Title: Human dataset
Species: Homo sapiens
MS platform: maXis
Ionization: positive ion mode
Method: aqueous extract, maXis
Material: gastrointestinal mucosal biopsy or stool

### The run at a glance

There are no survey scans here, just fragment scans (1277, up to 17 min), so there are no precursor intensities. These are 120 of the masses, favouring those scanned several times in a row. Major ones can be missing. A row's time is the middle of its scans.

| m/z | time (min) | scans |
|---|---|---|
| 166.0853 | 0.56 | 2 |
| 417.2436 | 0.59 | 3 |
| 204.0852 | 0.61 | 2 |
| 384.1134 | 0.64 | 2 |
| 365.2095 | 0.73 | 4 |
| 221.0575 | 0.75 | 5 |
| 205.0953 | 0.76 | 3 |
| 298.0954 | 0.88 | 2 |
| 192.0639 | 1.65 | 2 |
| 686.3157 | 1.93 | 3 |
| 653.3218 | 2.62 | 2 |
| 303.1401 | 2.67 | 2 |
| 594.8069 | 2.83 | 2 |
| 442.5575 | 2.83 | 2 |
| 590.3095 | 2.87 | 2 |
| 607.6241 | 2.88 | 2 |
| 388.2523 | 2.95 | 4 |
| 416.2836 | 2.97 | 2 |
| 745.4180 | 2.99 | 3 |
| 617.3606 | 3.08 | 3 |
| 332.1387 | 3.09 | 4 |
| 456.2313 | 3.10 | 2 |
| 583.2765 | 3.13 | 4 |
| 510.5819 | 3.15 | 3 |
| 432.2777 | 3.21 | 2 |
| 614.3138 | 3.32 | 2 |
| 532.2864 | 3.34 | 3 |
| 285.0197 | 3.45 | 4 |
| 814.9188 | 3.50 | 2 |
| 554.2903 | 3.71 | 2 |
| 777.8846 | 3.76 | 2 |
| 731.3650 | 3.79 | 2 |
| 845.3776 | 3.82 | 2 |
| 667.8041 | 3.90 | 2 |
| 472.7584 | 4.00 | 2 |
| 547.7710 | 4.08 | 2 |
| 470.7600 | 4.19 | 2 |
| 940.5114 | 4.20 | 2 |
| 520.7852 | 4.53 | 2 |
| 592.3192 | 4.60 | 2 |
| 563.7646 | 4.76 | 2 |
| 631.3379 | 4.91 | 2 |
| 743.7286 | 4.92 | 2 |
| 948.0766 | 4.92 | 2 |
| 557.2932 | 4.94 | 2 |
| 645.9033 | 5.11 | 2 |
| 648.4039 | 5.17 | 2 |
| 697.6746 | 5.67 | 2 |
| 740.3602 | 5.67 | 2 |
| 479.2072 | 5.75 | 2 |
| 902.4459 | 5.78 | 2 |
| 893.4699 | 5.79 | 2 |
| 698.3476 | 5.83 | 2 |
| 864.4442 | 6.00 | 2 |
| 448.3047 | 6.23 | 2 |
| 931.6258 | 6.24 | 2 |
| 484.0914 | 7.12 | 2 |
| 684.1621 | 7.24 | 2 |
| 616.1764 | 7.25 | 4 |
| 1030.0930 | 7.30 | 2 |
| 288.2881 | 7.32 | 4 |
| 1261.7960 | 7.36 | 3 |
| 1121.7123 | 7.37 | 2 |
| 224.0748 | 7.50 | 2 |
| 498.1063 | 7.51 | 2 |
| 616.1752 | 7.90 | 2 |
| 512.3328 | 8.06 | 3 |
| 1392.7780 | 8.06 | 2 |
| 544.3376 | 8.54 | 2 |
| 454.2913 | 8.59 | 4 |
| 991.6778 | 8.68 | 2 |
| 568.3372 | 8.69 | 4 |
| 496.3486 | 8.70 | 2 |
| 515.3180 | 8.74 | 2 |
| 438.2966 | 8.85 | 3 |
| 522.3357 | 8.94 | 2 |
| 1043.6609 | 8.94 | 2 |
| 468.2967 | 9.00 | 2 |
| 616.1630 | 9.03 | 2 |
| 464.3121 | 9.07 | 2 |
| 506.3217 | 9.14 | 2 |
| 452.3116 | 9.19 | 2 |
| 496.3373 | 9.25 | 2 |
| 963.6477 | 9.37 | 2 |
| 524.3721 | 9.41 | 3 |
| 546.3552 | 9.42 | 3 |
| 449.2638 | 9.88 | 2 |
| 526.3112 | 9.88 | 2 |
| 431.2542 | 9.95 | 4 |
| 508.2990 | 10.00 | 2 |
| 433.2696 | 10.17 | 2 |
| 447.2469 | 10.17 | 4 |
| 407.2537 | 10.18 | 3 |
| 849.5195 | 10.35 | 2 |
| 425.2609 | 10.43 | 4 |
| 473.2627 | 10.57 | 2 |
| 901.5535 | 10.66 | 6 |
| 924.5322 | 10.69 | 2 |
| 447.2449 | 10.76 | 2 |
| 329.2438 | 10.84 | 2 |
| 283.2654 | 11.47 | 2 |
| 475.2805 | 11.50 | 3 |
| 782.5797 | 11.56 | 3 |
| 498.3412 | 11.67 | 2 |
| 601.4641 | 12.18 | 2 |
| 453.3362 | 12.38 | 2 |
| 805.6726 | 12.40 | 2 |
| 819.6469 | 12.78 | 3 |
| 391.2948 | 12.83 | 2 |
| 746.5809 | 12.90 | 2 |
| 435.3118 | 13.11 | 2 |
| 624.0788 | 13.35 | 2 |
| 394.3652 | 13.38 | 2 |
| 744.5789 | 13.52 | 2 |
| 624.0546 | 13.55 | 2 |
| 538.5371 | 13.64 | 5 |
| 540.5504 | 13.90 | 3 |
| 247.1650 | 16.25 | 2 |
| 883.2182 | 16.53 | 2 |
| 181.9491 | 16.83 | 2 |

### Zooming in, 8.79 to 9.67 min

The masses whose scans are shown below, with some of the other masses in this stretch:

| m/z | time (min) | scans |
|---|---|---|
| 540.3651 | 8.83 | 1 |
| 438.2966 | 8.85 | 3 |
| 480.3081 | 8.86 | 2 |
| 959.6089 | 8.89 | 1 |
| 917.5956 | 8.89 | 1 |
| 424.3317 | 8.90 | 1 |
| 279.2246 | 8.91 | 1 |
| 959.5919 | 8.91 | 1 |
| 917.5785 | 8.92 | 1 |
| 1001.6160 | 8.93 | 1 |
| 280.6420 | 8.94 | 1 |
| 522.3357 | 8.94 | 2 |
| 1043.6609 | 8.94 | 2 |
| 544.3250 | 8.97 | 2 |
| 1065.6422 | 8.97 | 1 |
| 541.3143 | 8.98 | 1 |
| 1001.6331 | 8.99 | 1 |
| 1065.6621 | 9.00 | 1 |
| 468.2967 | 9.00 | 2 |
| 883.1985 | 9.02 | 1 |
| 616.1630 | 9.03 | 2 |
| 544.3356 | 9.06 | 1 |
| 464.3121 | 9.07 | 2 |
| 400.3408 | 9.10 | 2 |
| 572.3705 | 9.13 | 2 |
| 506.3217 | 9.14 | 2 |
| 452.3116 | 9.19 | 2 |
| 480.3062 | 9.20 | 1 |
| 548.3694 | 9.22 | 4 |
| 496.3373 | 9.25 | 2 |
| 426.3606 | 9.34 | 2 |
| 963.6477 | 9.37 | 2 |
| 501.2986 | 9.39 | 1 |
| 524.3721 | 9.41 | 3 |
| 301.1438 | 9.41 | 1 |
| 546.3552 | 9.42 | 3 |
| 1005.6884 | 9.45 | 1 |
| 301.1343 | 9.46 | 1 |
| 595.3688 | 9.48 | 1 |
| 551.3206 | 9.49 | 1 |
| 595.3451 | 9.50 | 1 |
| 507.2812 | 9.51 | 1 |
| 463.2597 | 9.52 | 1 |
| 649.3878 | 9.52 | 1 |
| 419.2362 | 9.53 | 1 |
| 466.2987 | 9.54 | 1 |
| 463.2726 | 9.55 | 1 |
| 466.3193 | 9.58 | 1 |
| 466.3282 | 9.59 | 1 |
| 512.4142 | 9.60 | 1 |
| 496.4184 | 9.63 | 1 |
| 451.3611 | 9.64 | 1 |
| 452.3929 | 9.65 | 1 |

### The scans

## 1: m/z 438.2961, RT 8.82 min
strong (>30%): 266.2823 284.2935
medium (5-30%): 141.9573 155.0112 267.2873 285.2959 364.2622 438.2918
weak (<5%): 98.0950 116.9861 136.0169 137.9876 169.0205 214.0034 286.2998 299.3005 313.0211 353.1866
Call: A weak lead: LPE O-16:1, C21H44NO6P, [M+H]+. A better scan would help confirm this. Confidence 0.60.
Peak assignments:
  98.0950 C6H12N+
  266.2823 C18H36N+
  284.2935 C18H38NO+
  438.2918 C21H45NO6P+ precursor

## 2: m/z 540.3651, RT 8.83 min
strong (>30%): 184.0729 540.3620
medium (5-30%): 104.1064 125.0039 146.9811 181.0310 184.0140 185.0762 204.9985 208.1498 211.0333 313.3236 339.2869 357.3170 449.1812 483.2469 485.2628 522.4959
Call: Tentative composition C26H55NO8P+. Confidence 0.80.
Peak assignments:
  104.1064 C5H14NO+
  184.0140 C7H7NO3P+
  184.0729 C5H15NO4P+
  339.2869 C21H39O3+
  540.3620 C26H55NO8P+ precursor

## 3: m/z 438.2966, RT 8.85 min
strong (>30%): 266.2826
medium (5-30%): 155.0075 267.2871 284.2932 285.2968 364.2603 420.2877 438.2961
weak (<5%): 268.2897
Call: Lipid LPE O-16:1 (C21H44NO6P, [M+H]+), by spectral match.
Peak assignments:
  266.2826 C18H36N+
  284.2932 C18H38NO+
  364.2603 C18H39NO4P+ loss of C3H6O2
  420.2877 C21H43NO5P+ loss of H2O
  438.2961 C21H45NO6P+ precursor

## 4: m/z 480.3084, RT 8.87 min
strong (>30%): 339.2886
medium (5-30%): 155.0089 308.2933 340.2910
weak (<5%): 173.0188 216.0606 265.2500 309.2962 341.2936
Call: [M+H]+ of LPE 18:1, C23H46NO7P (rule-based lipid annotation).
Peak assignments:
  155.0089 C3H8O5P+
  265.2500 C18H33O+
  308.2933 C20H38NO+
  339.2886 C21H39O3+

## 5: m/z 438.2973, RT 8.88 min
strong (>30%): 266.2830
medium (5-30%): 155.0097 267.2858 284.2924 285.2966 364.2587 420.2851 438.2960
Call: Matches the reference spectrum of LPE O-16:1: C21H44NO6P, ion [M+H]+.
Peak assignments:
  155.0097 C3H8O5P+
  266.2830 C18H36N+
  284.2924 C18H38NO+
  364.2587 C18H39NO4P+ loss of C3H6O2
  420.2851 C21H43NO5P+ loss of H2O
  438.2960 C21H45NO6P+ precursor

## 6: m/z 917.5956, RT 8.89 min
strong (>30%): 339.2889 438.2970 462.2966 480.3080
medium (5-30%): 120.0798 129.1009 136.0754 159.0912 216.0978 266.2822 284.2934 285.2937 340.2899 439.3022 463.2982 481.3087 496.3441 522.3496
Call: No confident formula. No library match.

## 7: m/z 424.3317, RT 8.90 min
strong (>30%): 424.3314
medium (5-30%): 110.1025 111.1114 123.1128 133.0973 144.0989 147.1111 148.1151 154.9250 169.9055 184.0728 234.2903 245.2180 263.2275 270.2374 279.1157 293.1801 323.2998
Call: Low-mass fragments fit 147.1111 C6H15N2O2+. No confident formula. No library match.

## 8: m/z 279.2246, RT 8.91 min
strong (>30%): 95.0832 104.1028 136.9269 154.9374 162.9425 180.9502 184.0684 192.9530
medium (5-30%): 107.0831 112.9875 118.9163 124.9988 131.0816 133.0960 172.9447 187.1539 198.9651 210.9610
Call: Low-mass fragments fit 133.0960 C5H13N2O2+. No confident formula. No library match.

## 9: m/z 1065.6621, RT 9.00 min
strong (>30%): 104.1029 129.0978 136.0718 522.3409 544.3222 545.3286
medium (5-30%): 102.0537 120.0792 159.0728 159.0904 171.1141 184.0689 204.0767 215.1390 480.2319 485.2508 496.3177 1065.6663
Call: Low-mass fragments fit 159.0904 C10H11N2+, 102.0537 C4H8NO2+. No confident formula. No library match.

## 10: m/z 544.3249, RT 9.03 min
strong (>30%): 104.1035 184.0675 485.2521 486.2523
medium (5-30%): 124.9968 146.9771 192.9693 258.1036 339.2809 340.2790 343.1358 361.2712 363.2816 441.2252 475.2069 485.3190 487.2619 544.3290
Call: Mass differences fit C3H9N to 485.2521. No confident formula. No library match.

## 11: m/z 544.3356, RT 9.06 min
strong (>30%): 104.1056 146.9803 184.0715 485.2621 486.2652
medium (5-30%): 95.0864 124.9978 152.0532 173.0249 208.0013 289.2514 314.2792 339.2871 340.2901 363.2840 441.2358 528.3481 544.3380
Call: Composition C26H52NNaO7P+; not identified further. Confidence 1.00.
Peak assignments:
  104.1056 C5H14NO+
  146.9803 C2H5NaO4P+
  289.2514 C20H33O+
  314.2792 C20H37NNa+
  363.2840 C21H40NaO3+
  441.2358 C21H39NaO6P+
  485.2621 C23H43NaO7P+ loss of C3H9N
  544.3380 C26H52NNaO7P+ precursor

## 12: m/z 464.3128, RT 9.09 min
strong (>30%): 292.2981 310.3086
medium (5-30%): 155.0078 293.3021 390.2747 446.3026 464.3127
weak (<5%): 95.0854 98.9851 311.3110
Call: [M+H]+ of C23H46NO6P. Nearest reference: LPE O-18:2; the fit is partial.
Peak assignments:
  292.2981 C20H38N+
  310.3086 C20H40NO+
  390.2747 C20H41NO4P+ loss of C3H6O2
  446.3026 C23H45NO5P+ loss of H2O
  464.3127 C23H47NO6P+ precursor

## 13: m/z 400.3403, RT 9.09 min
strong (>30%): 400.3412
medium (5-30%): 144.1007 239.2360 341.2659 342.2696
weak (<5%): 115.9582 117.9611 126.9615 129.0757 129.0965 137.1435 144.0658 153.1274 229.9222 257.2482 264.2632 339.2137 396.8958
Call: Composition C23H46NO4+; not identified further. Confidence 1.00. Class: Fatty Acyls.
Peak assignments:
  144.0658 C6H10NO3+
  144.1007 C7H14NO2+
  153.1274 C10H17O+
  239.2360 C16H31O+
  341.2659 C20H37O4+ loss of C3H9N
  400.3412 C23H46NO4+ precursor

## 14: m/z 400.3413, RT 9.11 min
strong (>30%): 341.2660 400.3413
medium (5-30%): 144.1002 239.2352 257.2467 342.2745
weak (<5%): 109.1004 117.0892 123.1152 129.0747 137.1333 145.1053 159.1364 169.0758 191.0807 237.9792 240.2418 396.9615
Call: Composition C23H46NO4+; not identified further. Confidence 1.00.
Peak assignments:
  109.1004 C8H13+
  117.0892 C6H13O2+
  123.1152 C9H15+
  144.1002 C7H14NO2+
  159.1364 C9H19O2+
  239.2352 C16H31O+
  257.2467 C16H33O2+
  341.2660 C20H37O4+ loss of C3H9N
  400.3413 C23H46NO4+ precursor

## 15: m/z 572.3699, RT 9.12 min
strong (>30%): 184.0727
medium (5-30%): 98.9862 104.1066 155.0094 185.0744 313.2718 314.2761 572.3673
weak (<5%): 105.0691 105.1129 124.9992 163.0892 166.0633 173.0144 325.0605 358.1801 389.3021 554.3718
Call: A weak lead: LPC 22:4, C30H54NO7P, [M+H]+. Confidence 0.68.
Peak assignments:
  104.1066 C5H14NO+
  124.9992 C2H6O4P+
  155.0094 C3H8O5P+
  184.0727 C5H15NO4P+
  313.2718 C19H37O3+
  572.3673 C30H55NO7P+ precursor

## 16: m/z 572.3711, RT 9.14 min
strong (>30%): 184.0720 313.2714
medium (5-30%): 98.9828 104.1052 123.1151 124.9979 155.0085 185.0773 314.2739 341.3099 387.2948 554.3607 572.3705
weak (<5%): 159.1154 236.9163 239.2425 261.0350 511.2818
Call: Level 3: LPC 22:4 | C30H54NO7P | [M+H]+. Double-bond position and branching are not determined.
Peak assignments:
  98.9828 H4O4P+
  104.1052 C5H14NO+
  123.1151 C9H15+
  124.9979 C2H6O4P+
  155.0085 C3H8O5P+
  184.0720 C5H15NO4P+
  313.2714 C19H37O3+
  554.3607 C30H53NO6P+ loss of H2O
  572.3705 C30H55NO7P+ precursor

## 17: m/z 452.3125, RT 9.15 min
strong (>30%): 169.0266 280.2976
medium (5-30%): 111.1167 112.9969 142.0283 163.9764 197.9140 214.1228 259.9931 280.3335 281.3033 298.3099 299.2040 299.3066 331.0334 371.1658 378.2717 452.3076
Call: Probably LPE O-17:1, C22H46NO6P, as [M+H]+.

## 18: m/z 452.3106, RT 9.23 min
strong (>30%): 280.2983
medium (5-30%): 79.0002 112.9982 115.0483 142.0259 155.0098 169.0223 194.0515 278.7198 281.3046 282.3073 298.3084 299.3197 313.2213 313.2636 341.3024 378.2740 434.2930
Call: A weak lead: LPE O-17:1, C22H46NO6P, [M+H]+. Confidence 0.59.
Peak assignments:
  112.9982 CH6O4P+
  142.0259 C2H9NO4P+
  155.0098 C3H8O5P+
  280.2983 C19H38N+
  298.3084 C19H40NO+
  341.3024 C21H41O3+
  378.2740 C19H41NO4P+ loss of C3H6O2

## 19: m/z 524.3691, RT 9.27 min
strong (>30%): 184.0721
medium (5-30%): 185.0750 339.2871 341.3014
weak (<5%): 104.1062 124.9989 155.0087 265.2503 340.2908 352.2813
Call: Level 3: LPC 18:0 | C26H54NO7P | [M+H]+.
Peak assignments:
  124.9989 C2H6O4P+
  155.0087 C3H8O5P+
  184.0721 C5H15NO4P+
  339.2871 C21H39O3+
  341.3014 C21H41O3+

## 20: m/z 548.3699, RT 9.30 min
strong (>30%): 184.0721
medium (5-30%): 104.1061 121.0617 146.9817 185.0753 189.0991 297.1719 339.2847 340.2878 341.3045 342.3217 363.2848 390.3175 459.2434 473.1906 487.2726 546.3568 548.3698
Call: Probably LPC 20:2, C28H54NO7P, as [M+H]+. Confidence 0.84.
Peak assignments:
  104.1061 C5H14NO+
  184.0721 C5H15NO4P+
  339.2847 C21H39O3+
  341.3045 C21H41O3+
  363.2848 C23H39O3+
  548.3698 C28H55NO7P+ precursor

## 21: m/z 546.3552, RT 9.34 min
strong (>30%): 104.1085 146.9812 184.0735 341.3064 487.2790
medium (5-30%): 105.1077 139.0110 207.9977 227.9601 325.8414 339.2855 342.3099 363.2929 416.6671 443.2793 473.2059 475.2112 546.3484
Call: Comes out with scan 19, and together they fit one molecule, C26H54NO7P, as [M+H]+ there and [M+Na]+ here. The ion is then C26H54NNaO7P+.

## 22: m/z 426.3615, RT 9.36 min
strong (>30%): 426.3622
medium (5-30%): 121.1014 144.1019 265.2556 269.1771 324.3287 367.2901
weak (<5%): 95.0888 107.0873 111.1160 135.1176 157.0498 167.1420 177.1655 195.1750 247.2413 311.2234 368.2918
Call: Low-mass fragments fit 144.1019 C7H14NO2+, 121.1014 C9H13+, 111.1160 C8H15+. No confident formula. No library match.

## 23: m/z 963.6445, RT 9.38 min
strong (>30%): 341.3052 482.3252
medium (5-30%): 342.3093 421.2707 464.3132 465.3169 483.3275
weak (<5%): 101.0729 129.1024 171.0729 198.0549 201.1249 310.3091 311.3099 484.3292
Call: Tentative composition C46H97N2O14P2+. A better scan would help confirm this. Confidence 0.83.
Peak assignments:
  198.0549 C12H8NO2+
  310.3091 C20H40NO+

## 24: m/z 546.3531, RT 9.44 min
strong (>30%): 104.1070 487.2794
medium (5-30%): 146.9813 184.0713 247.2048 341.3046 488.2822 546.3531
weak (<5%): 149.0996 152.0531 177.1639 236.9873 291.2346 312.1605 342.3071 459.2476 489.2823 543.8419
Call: Appears at about the same time as scan 19, and the two masses fit one molecule, C26H54NO7P, as [M+H]+ there and [M+Na]+ here. A weak lead: LPC 18:0, C26H54NO7P, [M+Na]+. Confidence 0.56.
Peak assignments:
  104.1070 C5H14NO+
  146.9813 C2H5NaO4P+
  247.2048 C17H27O+
  341.3046 C21H41O3+
  459.2476 C21H41NaO7P+ loss of C5H13N
  487.2794 C23H45NaO7P+ loss of C3H9N
  546.3531 C26H54NNaO7P+ precursor

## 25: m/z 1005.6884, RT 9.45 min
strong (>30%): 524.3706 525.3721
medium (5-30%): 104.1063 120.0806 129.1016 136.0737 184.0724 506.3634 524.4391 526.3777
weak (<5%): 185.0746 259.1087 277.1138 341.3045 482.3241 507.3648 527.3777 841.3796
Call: Low-mass fragments fit 104.1063 C5H14NO+. No confident formula. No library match.

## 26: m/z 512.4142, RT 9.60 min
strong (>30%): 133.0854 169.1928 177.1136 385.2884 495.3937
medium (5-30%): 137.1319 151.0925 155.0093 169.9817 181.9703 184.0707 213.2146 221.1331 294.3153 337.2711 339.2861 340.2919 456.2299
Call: Tentative composition C26H58NO8+.

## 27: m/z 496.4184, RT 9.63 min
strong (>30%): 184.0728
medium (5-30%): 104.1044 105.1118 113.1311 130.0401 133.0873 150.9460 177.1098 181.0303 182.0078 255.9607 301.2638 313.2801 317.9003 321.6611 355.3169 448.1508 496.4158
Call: Low-mass fragments fit 113.1311 C8H17+, 105.1118 C3H13N4+. No confident formula. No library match.

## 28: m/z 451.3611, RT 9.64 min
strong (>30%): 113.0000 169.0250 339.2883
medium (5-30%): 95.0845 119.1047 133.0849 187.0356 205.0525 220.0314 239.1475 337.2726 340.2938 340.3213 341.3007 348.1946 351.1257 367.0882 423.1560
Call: Low-mass fragments fit 119.1047 C6H15O2+, 95.0845 C7H11+. No confident formula. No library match.

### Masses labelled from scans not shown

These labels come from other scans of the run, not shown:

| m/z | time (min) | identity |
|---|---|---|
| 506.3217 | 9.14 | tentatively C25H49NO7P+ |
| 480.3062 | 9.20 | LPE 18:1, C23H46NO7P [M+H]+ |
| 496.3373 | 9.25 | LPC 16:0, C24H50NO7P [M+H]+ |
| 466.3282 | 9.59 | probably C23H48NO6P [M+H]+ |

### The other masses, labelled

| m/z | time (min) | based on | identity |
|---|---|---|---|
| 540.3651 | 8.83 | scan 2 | tentatively C26H55NO8P+ |
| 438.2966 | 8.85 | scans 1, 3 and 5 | putatively LPE O-16:1, C21H44NO6P [M+H]+ |
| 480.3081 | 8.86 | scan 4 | LPE 18:1, C23H46NO7P [M+H]+ |
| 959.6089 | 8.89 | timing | probably [2M+H]+ of the molecule that gives 480.3081 (LPE 18:1) |
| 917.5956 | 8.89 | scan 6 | unassigned |
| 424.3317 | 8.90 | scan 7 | unassigned |
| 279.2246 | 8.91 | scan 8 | unassigned |
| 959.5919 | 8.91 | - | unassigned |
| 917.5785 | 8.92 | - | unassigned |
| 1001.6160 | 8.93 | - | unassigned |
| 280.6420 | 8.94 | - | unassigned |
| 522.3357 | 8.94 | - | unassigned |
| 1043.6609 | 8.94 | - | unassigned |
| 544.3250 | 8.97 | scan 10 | unassigned |
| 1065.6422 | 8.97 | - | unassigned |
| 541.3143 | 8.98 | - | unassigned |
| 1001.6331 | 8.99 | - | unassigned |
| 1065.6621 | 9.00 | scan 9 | unassigned |
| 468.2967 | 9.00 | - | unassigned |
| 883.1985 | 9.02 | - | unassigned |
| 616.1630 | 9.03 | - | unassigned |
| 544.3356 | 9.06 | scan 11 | C26H52NNaO7P+ |
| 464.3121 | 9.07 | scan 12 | tentatively LPE O-18:2 or an isomer, C23H46NO6P [M+H]+ |
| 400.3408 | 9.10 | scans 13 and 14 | C23H46NO4+ |
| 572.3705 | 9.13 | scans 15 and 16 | LPC 22:4, C30H54NO7P [M+H]+ |
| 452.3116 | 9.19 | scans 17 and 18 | likely LPE O-17:1, C22H46NO6P [M+H]+ |
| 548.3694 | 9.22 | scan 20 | likely LPC 20:2, C28H54NO7P [M+H]+ |
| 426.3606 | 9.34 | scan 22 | unassigned |
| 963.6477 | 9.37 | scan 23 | tentatively C46H97N2O14P2+ |
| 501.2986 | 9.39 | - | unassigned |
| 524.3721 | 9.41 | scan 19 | LPC 18:0, C26H54NO7P [M+H]+ |
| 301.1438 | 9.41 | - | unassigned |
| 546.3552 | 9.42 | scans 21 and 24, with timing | probably [M+Na]+ of the molecule that gives 524.3721 (LPC 18:0) |
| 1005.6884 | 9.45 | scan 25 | unassigned |
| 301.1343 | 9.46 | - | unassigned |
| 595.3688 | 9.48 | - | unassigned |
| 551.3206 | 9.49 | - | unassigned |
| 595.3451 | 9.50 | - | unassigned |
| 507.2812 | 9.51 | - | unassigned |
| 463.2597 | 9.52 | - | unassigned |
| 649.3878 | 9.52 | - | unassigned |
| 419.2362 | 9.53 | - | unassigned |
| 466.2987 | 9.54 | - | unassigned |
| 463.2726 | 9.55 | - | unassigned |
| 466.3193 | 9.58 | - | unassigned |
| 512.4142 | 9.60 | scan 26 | tentatively C26H58NO8+ |
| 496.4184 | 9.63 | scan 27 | unassigned |
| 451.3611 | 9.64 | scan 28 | unassigned |
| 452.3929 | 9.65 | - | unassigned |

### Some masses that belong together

- At 8.86 min, 2 masses probably come from one molecule, LPE 18:1 (C23H46NO7P): 480.3081 [M+H]+ and 959.6089 [2M+H]+.
- At 9.41 min, 2 masses probably come from one molecule, LPC 18:0 (C26H54NO7P): 524.3721 [M+H]+ and 546.3552 [M+Na]+.